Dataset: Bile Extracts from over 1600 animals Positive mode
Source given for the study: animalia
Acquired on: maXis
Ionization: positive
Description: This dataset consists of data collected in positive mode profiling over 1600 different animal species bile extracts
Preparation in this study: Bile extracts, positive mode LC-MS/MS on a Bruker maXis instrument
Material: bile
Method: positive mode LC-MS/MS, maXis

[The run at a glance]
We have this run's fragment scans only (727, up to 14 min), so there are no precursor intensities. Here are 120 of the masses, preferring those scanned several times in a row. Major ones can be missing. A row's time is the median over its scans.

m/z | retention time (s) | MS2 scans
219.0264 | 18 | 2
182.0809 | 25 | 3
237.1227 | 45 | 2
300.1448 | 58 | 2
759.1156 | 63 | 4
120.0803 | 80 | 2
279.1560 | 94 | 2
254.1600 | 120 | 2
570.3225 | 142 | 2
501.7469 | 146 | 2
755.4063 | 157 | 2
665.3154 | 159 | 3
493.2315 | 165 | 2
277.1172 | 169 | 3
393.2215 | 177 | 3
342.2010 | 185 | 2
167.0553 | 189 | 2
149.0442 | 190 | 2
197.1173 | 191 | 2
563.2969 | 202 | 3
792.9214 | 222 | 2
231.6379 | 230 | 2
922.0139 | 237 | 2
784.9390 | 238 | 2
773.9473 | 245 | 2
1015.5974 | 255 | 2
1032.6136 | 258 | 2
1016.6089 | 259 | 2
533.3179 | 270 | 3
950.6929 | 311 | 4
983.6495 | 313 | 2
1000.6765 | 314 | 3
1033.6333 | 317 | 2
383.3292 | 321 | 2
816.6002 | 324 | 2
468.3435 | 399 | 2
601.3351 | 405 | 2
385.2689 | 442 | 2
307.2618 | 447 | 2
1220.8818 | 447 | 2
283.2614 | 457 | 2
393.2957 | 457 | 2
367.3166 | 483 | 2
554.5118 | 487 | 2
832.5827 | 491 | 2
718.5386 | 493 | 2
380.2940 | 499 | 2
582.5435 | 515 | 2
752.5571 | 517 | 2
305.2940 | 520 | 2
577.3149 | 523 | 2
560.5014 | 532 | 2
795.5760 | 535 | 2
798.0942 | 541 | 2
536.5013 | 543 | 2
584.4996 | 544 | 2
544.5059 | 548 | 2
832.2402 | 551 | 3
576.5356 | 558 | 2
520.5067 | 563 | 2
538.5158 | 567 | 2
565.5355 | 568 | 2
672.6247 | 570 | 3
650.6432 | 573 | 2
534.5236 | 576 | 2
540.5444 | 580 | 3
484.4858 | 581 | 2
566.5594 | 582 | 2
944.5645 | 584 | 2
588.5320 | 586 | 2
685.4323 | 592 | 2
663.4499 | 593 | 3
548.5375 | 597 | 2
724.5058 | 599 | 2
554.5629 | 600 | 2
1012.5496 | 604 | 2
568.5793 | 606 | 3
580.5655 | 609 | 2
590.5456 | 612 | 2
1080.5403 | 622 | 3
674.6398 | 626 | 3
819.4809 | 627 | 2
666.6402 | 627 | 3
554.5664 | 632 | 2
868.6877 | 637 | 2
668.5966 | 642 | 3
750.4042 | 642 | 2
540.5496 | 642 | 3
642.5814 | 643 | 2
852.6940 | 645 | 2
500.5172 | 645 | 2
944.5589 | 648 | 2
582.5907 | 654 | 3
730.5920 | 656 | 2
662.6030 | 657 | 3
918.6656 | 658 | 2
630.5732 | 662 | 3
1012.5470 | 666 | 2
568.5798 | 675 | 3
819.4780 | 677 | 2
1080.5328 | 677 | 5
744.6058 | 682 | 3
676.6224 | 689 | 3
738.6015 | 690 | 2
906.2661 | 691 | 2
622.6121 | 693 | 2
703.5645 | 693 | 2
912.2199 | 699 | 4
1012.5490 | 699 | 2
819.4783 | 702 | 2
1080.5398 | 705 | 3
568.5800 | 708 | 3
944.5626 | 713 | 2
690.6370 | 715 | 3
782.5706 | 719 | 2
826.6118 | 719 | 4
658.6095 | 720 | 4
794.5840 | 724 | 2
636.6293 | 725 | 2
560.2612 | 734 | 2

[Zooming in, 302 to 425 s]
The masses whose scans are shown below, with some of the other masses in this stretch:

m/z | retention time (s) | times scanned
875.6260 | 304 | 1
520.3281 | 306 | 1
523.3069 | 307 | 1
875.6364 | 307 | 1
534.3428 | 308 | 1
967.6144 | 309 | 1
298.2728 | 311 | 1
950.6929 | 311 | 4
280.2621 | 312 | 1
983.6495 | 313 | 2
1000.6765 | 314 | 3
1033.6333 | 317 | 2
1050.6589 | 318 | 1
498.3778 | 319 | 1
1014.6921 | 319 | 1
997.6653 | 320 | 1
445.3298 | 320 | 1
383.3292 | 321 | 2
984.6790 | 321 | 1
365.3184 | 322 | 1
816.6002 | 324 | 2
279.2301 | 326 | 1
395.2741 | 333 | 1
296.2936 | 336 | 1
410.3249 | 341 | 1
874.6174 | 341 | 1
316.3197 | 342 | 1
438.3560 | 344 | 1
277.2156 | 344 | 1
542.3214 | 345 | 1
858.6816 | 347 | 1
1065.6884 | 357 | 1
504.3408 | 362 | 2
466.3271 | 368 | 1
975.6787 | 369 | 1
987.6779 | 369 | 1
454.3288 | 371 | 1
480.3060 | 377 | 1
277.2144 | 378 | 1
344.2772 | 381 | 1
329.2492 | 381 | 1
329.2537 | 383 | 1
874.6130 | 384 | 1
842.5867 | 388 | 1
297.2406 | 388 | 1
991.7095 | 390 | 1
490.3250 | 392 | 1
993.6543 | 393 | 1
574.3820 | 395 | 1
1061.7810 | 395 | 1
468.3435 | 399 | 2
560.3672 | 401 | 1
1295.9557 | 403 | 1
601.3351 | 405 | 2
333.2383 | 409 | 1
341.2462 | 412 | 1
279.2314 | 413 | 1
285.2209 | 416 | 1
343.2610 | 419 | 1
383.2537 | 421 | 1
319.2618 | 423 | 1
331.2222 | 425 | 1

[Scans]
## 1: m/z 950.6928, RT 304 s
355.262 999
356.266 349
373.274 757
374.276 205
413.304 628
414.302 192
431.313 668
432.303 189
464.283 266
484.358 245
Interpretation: Likely formula C27H46O6 ([2M+NH4]+, ion C54H96NO12+). This ion alone may not settle the call. Estimated probability 0.74.
Peak assignments: m/z 464.283 C22H42NO9+ | m/z 432.303 C30H40O2+• | m/z 431.313 C27H43O4+ | m/z 413.304 C27H41O3+ | m/z 373.274 C24H37O3+ | m/z 355.262 C24H35O2+

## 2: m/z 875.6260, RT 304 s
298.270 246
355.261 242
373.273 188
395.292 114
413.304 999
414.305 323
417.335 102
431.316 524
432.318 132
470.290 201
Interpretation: Tentative composition C50H87N2O10+. This ion alone may not settle the call. Estimated probability 0.51.
Peak assignments: m/z 470.290 C28H40NO5+ | m/z 417.335 C27H45O3+ | m/z 413.304 C27H41O3+ | m/z 395.292 C27H39O2+ | m/z 373.273 C24H37O3+ | m/z 355.261 C24H35O2+

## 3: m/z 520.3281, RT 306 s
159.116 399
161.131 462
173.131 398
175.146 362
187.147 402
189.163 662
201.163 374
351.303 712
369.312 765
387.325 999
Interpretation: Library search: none. No confident formula. By mass alone: 161.131 C12H17+, 159.116 C12H15+.

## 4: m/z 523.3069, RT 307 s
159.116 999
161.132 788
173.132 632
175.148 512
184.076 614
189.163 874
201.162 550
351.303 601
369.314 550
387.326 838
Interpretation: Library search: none. No confident formula. By mass alone: 173.132 C13H17+, 161.132 C12H17+, 159.116 C12H15+.

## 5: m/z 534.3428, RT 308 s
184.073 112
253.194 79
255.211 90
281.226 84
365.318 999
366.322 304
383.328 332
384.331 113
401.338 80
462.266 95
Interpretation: Tentative composition C27H52NO7S+.

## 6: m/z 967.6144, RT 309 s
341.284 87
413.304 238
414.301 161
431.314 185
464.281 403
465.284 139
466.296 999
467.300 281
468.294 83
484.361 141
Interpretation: Tentative composition C52H91N2O10S2+. This scan alone may not settle the call. Estimated probability 0.65.

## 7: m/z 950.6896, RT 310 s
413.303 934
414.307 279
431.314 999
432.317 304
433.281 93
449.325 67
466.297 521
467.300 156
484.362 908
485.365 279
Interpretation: Tentatively CC(CCC(O)C(C)C(=O)O)C1CCC2C3C(O)CC4CC(O)CCC4(C)C3CC(O)C12C or a related isomer (C27H46O6, [2M+NH4]+). This ion alone may not settle the call. Estimated probability 0.50.
Peak assignments: m/z 484.362 C27H50NO6+ | m/z 466.297 C22H44NO9+ | m/z 449.325 C27H45O5+ | m/z 431.314 C27H43O4+ | m/z 413.303 C27H41O3+

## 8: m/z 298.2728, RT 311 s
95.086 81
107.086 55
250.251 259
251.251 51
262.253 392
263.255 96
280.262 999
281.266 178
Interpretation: A weak lead: SPB 18:2;O2, C18H35NO2, [M+H]+. Estimated probability 0.60.
Peak assignments: m/z 280.262 C18H34NO+ loss of H2O | m/z 262.253 C18H32N+ loss of 2 H2O | m/z 250.251 C17H32N+ loss of CH4O2 | m/z 107.086 C8H11+ | m/z 95.086 C7H11+

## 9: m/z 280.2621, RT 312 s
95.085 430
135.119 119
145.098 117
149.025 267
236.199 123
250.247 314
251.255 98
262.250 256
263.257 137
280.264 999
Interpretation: Elutes with scan 8, and the two masses fit one molecule, C18H35NO2, as [M+H]+ there and [M+H-H2O]+ here. The ion is then C18H34NO+.

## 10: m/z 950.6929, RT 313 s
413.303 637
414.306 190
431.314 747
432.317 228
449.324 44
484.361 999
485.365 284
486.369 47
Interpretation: Likely CC(CCCC(CO)C(=O)O)C1CCC2C3C(O)CC4CC(O)CCC4(C)C3CC(O)C12C or a close isomer (C27H46O6, [2M+NH4]+). Estimated probability 0.74. Class: Steroids and steroid derivatives. This ion alone may not settle the call.
Peak assignments: m/z 484.361 C27H50NO6+ | m/z 449.324 C27H45O5+ | m/z 431.314 C27H43O4+ | m/z 413.303 C27H41O3+

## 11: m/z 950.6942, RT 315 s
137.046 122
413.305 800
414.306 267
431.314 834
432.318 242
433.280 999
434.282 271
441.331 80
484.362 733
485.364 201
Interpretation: Tentatively CC(CCCC(CO)C(=O)O)C1CCC2C3C(O)CC4CC(O)CCC4(C)C3CC(O)C12C or a related isomer (C27H46O6, [2M+NH4]+). This ion alone may not settle the call. Estimated probability 0.68.
Peak assignments: m/z 484.362 C27H50NO6+ | m/z 431.314 C27H43O4+ | m/z 413.305 C27H41O3+ | m/z 137.046 C7H7NO2+•

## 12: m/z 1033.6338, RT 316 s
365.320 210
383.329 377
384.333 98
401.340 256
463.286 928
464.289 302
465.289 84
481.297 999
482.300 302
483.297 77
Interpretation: Tentative composition C54H97O14S2+. Estimated probability 0.83.
Peak assignments: m/z 383.329 C27H43O+

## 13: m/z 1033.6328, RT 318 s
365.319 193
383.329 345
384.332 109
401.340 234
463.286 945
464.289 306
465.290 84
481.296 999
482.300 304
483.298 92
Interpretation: Tentative composition C54H97O14S2+. Estimated probability 0.83. Class: Steroids and steroid derivatives.
Peak assignments: m/z 401.340 C27H45O2+ | m/z 383.329 C27H43O+ | m/z 365.319 C27H41+

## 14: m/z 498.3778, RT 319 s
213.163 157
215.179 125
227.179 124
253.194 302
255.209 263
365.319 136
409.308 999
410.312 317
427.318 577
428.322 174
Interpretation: Likely formula C28H48O6 ([M+NH4]+, ion C28H52NO6+). Estimated probability 0.98. Class: Steroids and steroid derivatives.
Peak assignments: m/z 427.318 C28H43O3+ | m/z 409.308 C28H41O2+ | m/z 365.319 C27H41+ | m/z 255.209 C19H27+ | m/z 253.194 C19H25+ | m/z 227.179 C17H23+ | m/z 215.179 C16H23+ | m/z 213.163 C16H21+
Candidates for C28H48O6 [M+NH4]+, with the chance of each: CC(CCC(C)(O)C(C)C(=O)O)C1CCC2C3C(O)CC4CC(O)CCC4(C)C3CC(O)C12C, p=0.49 | CC(C)C(CCC(C)C1CCC2C3C(O)CC4CC(O)C(O)CC4(C)C3CC(O)C12C)C(=O)O, p=0.05 | something else, p=0.46

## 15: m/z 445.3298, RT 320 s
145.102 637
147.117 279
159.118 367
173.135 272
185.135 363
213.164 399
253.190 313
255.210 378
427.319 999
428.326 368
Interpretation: Appears at about the same time as scan 14, and the two masses fit one molecule, C28H48O6, as [M+NH4]+ there and [M+H-2H2O]+ here. The ion is then C28H45O4+.

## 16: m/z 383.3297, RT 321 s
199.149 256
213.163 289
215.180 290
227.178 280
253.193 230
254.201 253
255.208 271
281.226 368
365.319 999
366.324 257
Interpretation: Likely formula C27H46O3 ([M+H-2H2O]+, ion C27H43O+). Estimated probability 0.79. Class: Steroids and steroid derivatives.
Peak assignments: m/z 365.319 C27H41+ loss of H2O | m/z 281.226 C21H29+ | m/z 255.208 C19H27+ | m/z 254.201 C19H26+• | m/z 253.193 C19H25+ | m/z 227.178 C17H23+ | m/z 213.163 C16H21+
Candidates for C27H46O3 [M+H-2H2O]+, with the chance of each: CC(C)=CCCC(C)C1CCC2C3C(O)CC4CC(O)CCC4(C)C3CC(O)C12C, p=0.11 | something else, p=0.89

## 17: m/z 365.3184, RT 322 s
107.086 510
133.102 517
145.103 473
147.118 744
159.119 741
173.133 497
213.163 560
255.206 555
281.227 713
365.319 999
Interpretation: Tentative composition C27H41+.

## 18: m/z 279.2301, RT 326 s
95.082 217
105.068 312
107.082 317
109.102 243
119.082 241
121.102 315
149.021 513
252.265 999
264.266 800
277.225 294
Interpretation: Tentative composition C18H31O2+. Some main peaks are unassigned, so the spectrum may be mixed.

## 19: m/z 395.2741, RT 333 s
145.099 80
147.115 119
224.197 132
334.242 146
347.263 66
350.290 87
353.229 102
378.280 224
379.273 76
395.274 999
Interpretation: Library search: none. No confident formula. Mass differences fit C3H6 to 353.229.

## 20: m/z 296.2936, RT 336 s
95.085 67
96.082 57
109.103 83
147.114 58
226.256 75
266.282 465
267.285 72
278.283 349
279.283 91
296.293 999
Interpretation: Composition C19H38NO+; not identified further. Estimated probability 0.93.
Peak assignments: m/z 296.293 C19H38NO+ precursor | m/z 278.283 C19H36N+ loss of H2O | m/z 266.282 C18H36N+ loss of CH2O | m/z 95.085 C7H11+

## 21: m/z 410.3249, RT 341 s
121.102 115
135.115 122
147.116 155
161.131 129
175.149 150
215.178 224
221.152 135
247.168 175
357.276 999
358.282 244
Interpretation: C24H40O4, [M+NH4]+: Deoxycholic acid or an isomer (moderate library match). CC(CCC(=O)O)C1CCC2C3CCC4CC(O)CCC4(C)C3CC(O)C12C The isomer ChenoDeoxyCholic acid (CC(CCC(=O)O)C1CCC2C3C(O)CC4CC(O)CCC4(C)C3CCC12C) fits about as well. (Lipids and lipid-like molecules / Steroids and steroid derivatives).
Peak assignments: m/z 357.276 C24H37O2+ loss of 2 H2O + NH3 | m/z 221.152 C14H21O2+ | m/z 215.178 C16H23+ | m/z 161.131 C12H17+ | m/z 147.116 C11H15+ | m/z 121.102 C9H13+

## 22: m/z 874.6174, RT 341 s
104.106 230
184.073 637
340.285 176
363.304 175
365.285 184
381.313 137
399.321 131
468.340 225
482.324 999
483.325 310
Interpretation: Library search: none. No confident formula. By mass alone: 104.106 C5H14NO+. Often a marker: 104.106 (choline); isomers are possible.

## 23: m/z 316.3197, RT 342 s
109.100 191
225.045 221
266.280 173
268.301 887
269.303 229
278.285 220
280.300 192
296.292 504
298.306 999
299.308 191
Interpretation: Composition C19H42NO2+; not identified further.

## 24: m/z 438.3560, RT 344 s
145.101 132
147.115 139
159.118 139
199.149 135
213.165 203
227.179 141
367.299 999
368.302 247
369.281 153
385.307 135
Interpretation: Tentative composition C26H48NO4+. Estimated probability 0.83. Class: Steroids and steroid derivatives. This scan alone may not settle the call.
Peak assignments: m/z 385.307 C26H41O2+ loss of 2 H2O + NH3 | m/z 367.299 C26H39O+ | m/z 227.179 C17H23+ | m/z 145.101 C11H13+
Candidates for C26H44O4 [M+NH4]+, with the chance of each: Obeticholic acid, CCC1C(O)C2C3CCC(C(C)CCC(=O)O)C3(C)CCC2C2(C)CCC(O)CC12, p=0.17 | CCC(=O)CCC(C)C1CCC2C3C(O)CC4CC(O)CCC4(C)C3CC(O)C12C, p=0.07 | CC(C=O)CC(C)C1CCC2C3C(O)C(C)C4CC(O)CCC4(C)C3CC(O)C12C, p=0.04 | C=C(CCC(C)C1CCC2C3C(O)CC4CC(O)CCC4(C)C3CC(O)C12C)OC, p=0.03 | something else, p=0.69

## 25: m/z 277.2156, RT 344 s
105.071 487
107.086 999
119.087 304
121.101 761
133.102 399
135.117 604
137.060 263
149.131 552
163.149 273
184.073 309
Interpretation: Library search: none. No confident formula. By mass alone: 149.131 C11H17+, 135.117 C10H15+, 121.101 C9H13+.

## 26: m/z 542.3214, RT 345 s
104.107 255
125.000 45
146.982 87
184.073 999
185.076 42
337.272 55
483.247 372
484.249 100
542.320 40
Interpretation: Tentative composition C26H50NNaO7P+. Estimated probability 0.87. Class: Glycerophospholipids.
Peak assignments: m/z 542.320 C26H50NNaO7P+ precursor | m/z 483.247 C23H41NaO7P+ loss of C3H9N | m/z 337.272 C21H37O3+ | m/z 146.982 C2H5NaO4P+ | m/z 104.107 C5H14NO+

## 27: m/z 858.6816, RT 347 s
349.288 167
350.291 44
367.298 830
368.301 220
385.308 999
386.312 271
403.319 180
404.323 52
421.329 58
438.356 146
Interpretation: Tentative composition C52H92NO8+. This ion alone may not settle the call. Estimated probability 0.78.
Peak assignments: m/z 438.356 C26H48NO4+ | m/z 421.329 C26H45O4+ | m/z 403.319 C26H43O3+ | m/z 385.308 C26H41O2+ | m/z 367.298 C26H39O+ | m/z 349.288 C26H37+

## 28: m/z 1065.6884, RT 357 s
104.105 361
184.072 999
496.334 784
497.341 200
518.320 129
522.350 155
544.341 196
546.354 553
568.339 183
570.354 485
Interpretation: A weak lead: LPC 18:1, C26H52NO7P, [2M+Na]+. This ion alone may not settle the call. Estimated probability 0.68.
Peak assignments: m/z 104.105 C5H14NO+

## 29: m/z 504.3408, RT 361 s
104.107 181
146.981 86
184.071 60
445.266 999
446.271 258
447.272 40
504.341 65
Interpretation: A weak lead: LPC O-16:0, C24H52NO6P, [M+Na]+. Estimated probability 0.61.
Peak assignments: m/z 504.341 C24H52NNaO6P+ precursor | m/z 445.266 C21H43NaO6P+ loss of C3H9N | m/z 146.981 C2H5NaO4P+ | m/z 104.107 C5H14NO+

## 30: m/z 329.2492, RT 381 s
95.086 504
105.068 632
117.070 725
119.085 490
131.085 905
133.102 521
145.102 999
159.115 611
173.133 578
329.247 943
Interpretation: Tentative composition C22H33O2+. Estimated probability 0.72.
Peak assignments: m/z 329.247 C22H33O2+ precursor | m/z 133.102 C10H13+ | m/z 131.085 C10H11+ | m/z 119.085 C9H11+ | m/z 117.070 C9H9+ | m/z 105.068 C8H9+ | m/z 95.086 C7H11+

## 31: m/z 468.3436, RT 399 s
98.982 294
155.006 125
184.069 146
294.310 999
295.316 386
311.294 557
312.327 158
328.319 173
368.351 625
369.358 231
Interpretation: Tentative composition C23H51NO6P+.

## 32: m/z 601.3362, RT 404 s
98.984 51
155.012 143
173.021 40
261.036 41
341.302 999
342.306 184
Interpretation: Probably LPI 18:0, C27H53O12P, as [M+H]+. Estimated probability 0.78.
Peak assignments: m/z 341.302 C21H41O3+ | m/z 261.036 C6H14O9P+ | m/z 173.021 C3H10O6P+ | m/z 98.984 H4O4P+

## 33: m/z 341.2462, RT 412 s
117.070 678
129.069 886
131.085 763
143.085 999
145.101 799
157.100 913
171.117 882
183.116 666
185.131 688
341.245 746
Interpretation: A weak lead: FA 22:6;O methyl ester, C23H34O3, [M+H-H2O]+. Estimated probability 0.55.
Peak assignments: m/z 341.245 C23H33O2+ precursor | m/z 185.131 C14H17+ | m/z 183.116 C14H15+ | m/z 171.117 C13H15+ | m/z 157.100 C12H13+ | m/z 145.101 C11H13+ | m/z 143.085 C11H11+ | m/z 131.085 C10H11+ | m/z 129.069 C10H9+ | m/z 117.070 C9H9+

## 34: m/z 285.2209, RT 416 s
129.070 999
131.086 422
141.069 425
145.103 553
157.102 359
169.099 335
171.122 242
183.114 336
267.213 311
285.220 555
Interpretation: Tentative composition C20H29O+. This ion alone may not settle the call.

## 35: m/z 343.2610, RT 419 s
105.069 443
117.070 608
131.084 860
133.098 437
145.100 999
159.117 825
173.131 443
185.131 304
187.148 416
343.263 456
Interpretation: Composition C23H35O2+; not identified further. Estimated probability 1.00.
Peak assignments: m/z 343.263 C23H35O2+ precursor | m/z 187.148 C14H19+ | m/z 185.131 C14H17+ | m/z 173.131 C13H17+ | m/z 159.117 C12H15+ | m/z 145.100 C11H13+ | m/z 131.084 C10H11+ | m/z 117.070 C9H9+ | m/z 105.069 C8H9+

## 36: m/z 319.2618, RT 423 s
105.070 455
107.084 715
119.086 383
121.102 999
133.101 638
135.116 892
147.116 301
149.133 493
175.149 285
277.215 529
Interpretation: Composition C21H35O2+; not identified further. Estimated probability 1.00.
Peak assignments: m/z 277.215 C18H29O2+ loss of C3H6 | m/z 147.116 C11H15+ | m/z 135.116 C10H15+ | m/z 133.101 C10H13+ | m/z 121.102 C9H13+ | m/z 119.086 C9H11+ | m/z 107.084 C8H11+ | m/z 105.070 C8H9+

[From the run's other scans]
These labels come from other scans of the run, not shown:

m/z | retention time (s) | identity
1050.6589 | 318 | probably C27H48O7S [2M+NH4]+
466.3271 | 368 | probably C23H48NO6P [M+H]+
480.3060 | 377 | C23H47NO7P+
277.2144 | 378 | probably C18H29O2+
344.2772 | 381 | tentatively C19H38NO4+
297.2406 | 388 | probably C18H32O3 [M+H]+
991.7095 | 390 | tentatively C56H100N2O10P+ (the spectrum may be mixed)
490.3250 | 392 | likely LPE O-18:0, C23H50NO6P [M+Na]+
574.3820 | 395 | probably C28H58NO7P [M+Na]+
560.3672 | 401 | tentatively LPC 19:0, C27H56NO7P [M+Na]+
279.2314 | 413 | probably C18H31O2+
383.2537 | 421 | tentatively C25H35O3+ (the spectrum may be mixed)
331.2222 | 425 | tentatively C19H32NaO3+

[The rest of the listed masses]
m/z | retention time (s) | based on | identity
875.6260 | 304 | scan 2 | tentatively C50H87N2O10+
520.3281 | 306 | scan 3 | not assigned
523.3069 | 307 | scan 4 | not assigned
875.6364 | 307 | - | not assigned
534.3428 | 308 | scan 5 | tentatively C27H52NO7S+
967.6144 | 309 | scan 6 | tentatively C52H91N2O10S2+
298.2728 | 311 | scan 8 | tentatively SPB 18:2;O2, C18H35NO2 [M+H]+
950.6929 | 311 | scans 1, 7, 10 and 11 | likely CC(CCCC(CO)C(=O)O)C1CCC2C3C(O)CC4CC(O)CCC4(C)C3CC(O)C12C or an isomer, C27H46O6 [2M+NH4]+
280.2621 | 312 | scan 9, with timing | probably [M+H-H2O]+ of the molecule that gives 298.2728 (tentatively SPB 18:2;O2)
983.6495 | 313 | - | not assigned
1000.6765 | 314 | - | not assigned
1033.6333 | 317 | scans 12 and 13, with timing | probably [2M+H]+ of the molecule that gives 1050.6589 (C27H48O7S)
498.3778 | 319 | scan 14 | probably C28H48O6 [M+NH4]+
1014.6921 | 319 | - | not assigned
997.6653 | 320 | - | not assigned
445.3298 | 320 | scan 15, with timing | probably [M+H-2H2O]+ of the molecule that gives 498.3778 (C28H48O6)
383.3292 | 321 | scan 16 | probably C27H46O3 [M+H-2H2O]+
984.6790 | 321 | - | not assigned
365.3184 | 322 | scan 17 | tentatively C27H41+
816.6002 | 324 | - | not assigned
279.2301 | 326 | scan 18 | tentatively C18H31O2+ (the spectrum may be mixed)
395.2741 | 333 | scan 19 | not assigned
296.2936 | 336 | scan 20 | C19H38NO+
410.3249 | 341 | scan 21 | tentatively Deoxycholic acid or an isomer, C24H40O4 [M+NH4]+
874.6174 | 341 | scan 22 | not assigned
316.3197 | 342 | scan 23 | probably C19H42NO2+
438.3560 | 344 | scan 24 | tentatively C26H48NO4+
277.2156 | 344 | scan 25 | not assigned
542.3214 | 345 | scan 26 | tentatively C26H50NNaO7P+
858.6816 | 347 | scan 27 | tentatively C52H92NO8+
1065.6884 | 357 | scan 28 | tentatively LPC 18:1, C26H52NO7P [2M+Na]+
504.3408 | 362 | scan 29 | tentatively LPC O-16:0, C24H52NO6P [M+Na]+
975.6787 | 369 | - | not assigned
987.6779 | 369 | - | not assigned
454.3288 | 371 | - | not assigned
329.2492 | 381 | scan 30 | tentatively C22H33O2+
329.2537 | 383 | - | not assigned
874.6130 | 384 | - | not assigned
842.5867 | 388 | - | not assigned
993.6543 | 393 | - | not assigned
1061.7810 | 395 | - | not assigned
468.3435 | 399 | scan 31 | tentatively C23H51NO6P+
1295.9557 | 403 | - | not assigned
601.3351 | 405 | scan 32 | likely LPI 18:0, C27H53O12P [M+H]+
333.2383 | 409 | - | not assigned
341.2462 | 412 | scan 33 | tentatively FA 22:6;O methyl ester, C23H34O3 [M+H-H2O]+
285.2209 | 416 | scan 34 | tentatively C20H29O+
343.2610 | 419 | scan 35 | C23H35O2+
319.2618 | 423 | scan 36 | C21H35O2+

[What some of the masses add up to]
- At 311 s, 2 masses probably come from one molecule, tentatively SPB 18:2;O2 (C18H35NO2): 298.2728 [M+H]+ and 280.2621 [M+H-H2O]+.
- At 318 s, 2 masses probably come from one molecule, C27H48O7S: 1050.6589 [2M+NH4]+ and 1033.6333 [2M+H]+.
- At 319 s, 2 masses probably come from one molecule, C28H48O6: 498.3778 [M+NH4]+ and 445.3298 [M+H-2H2O]+.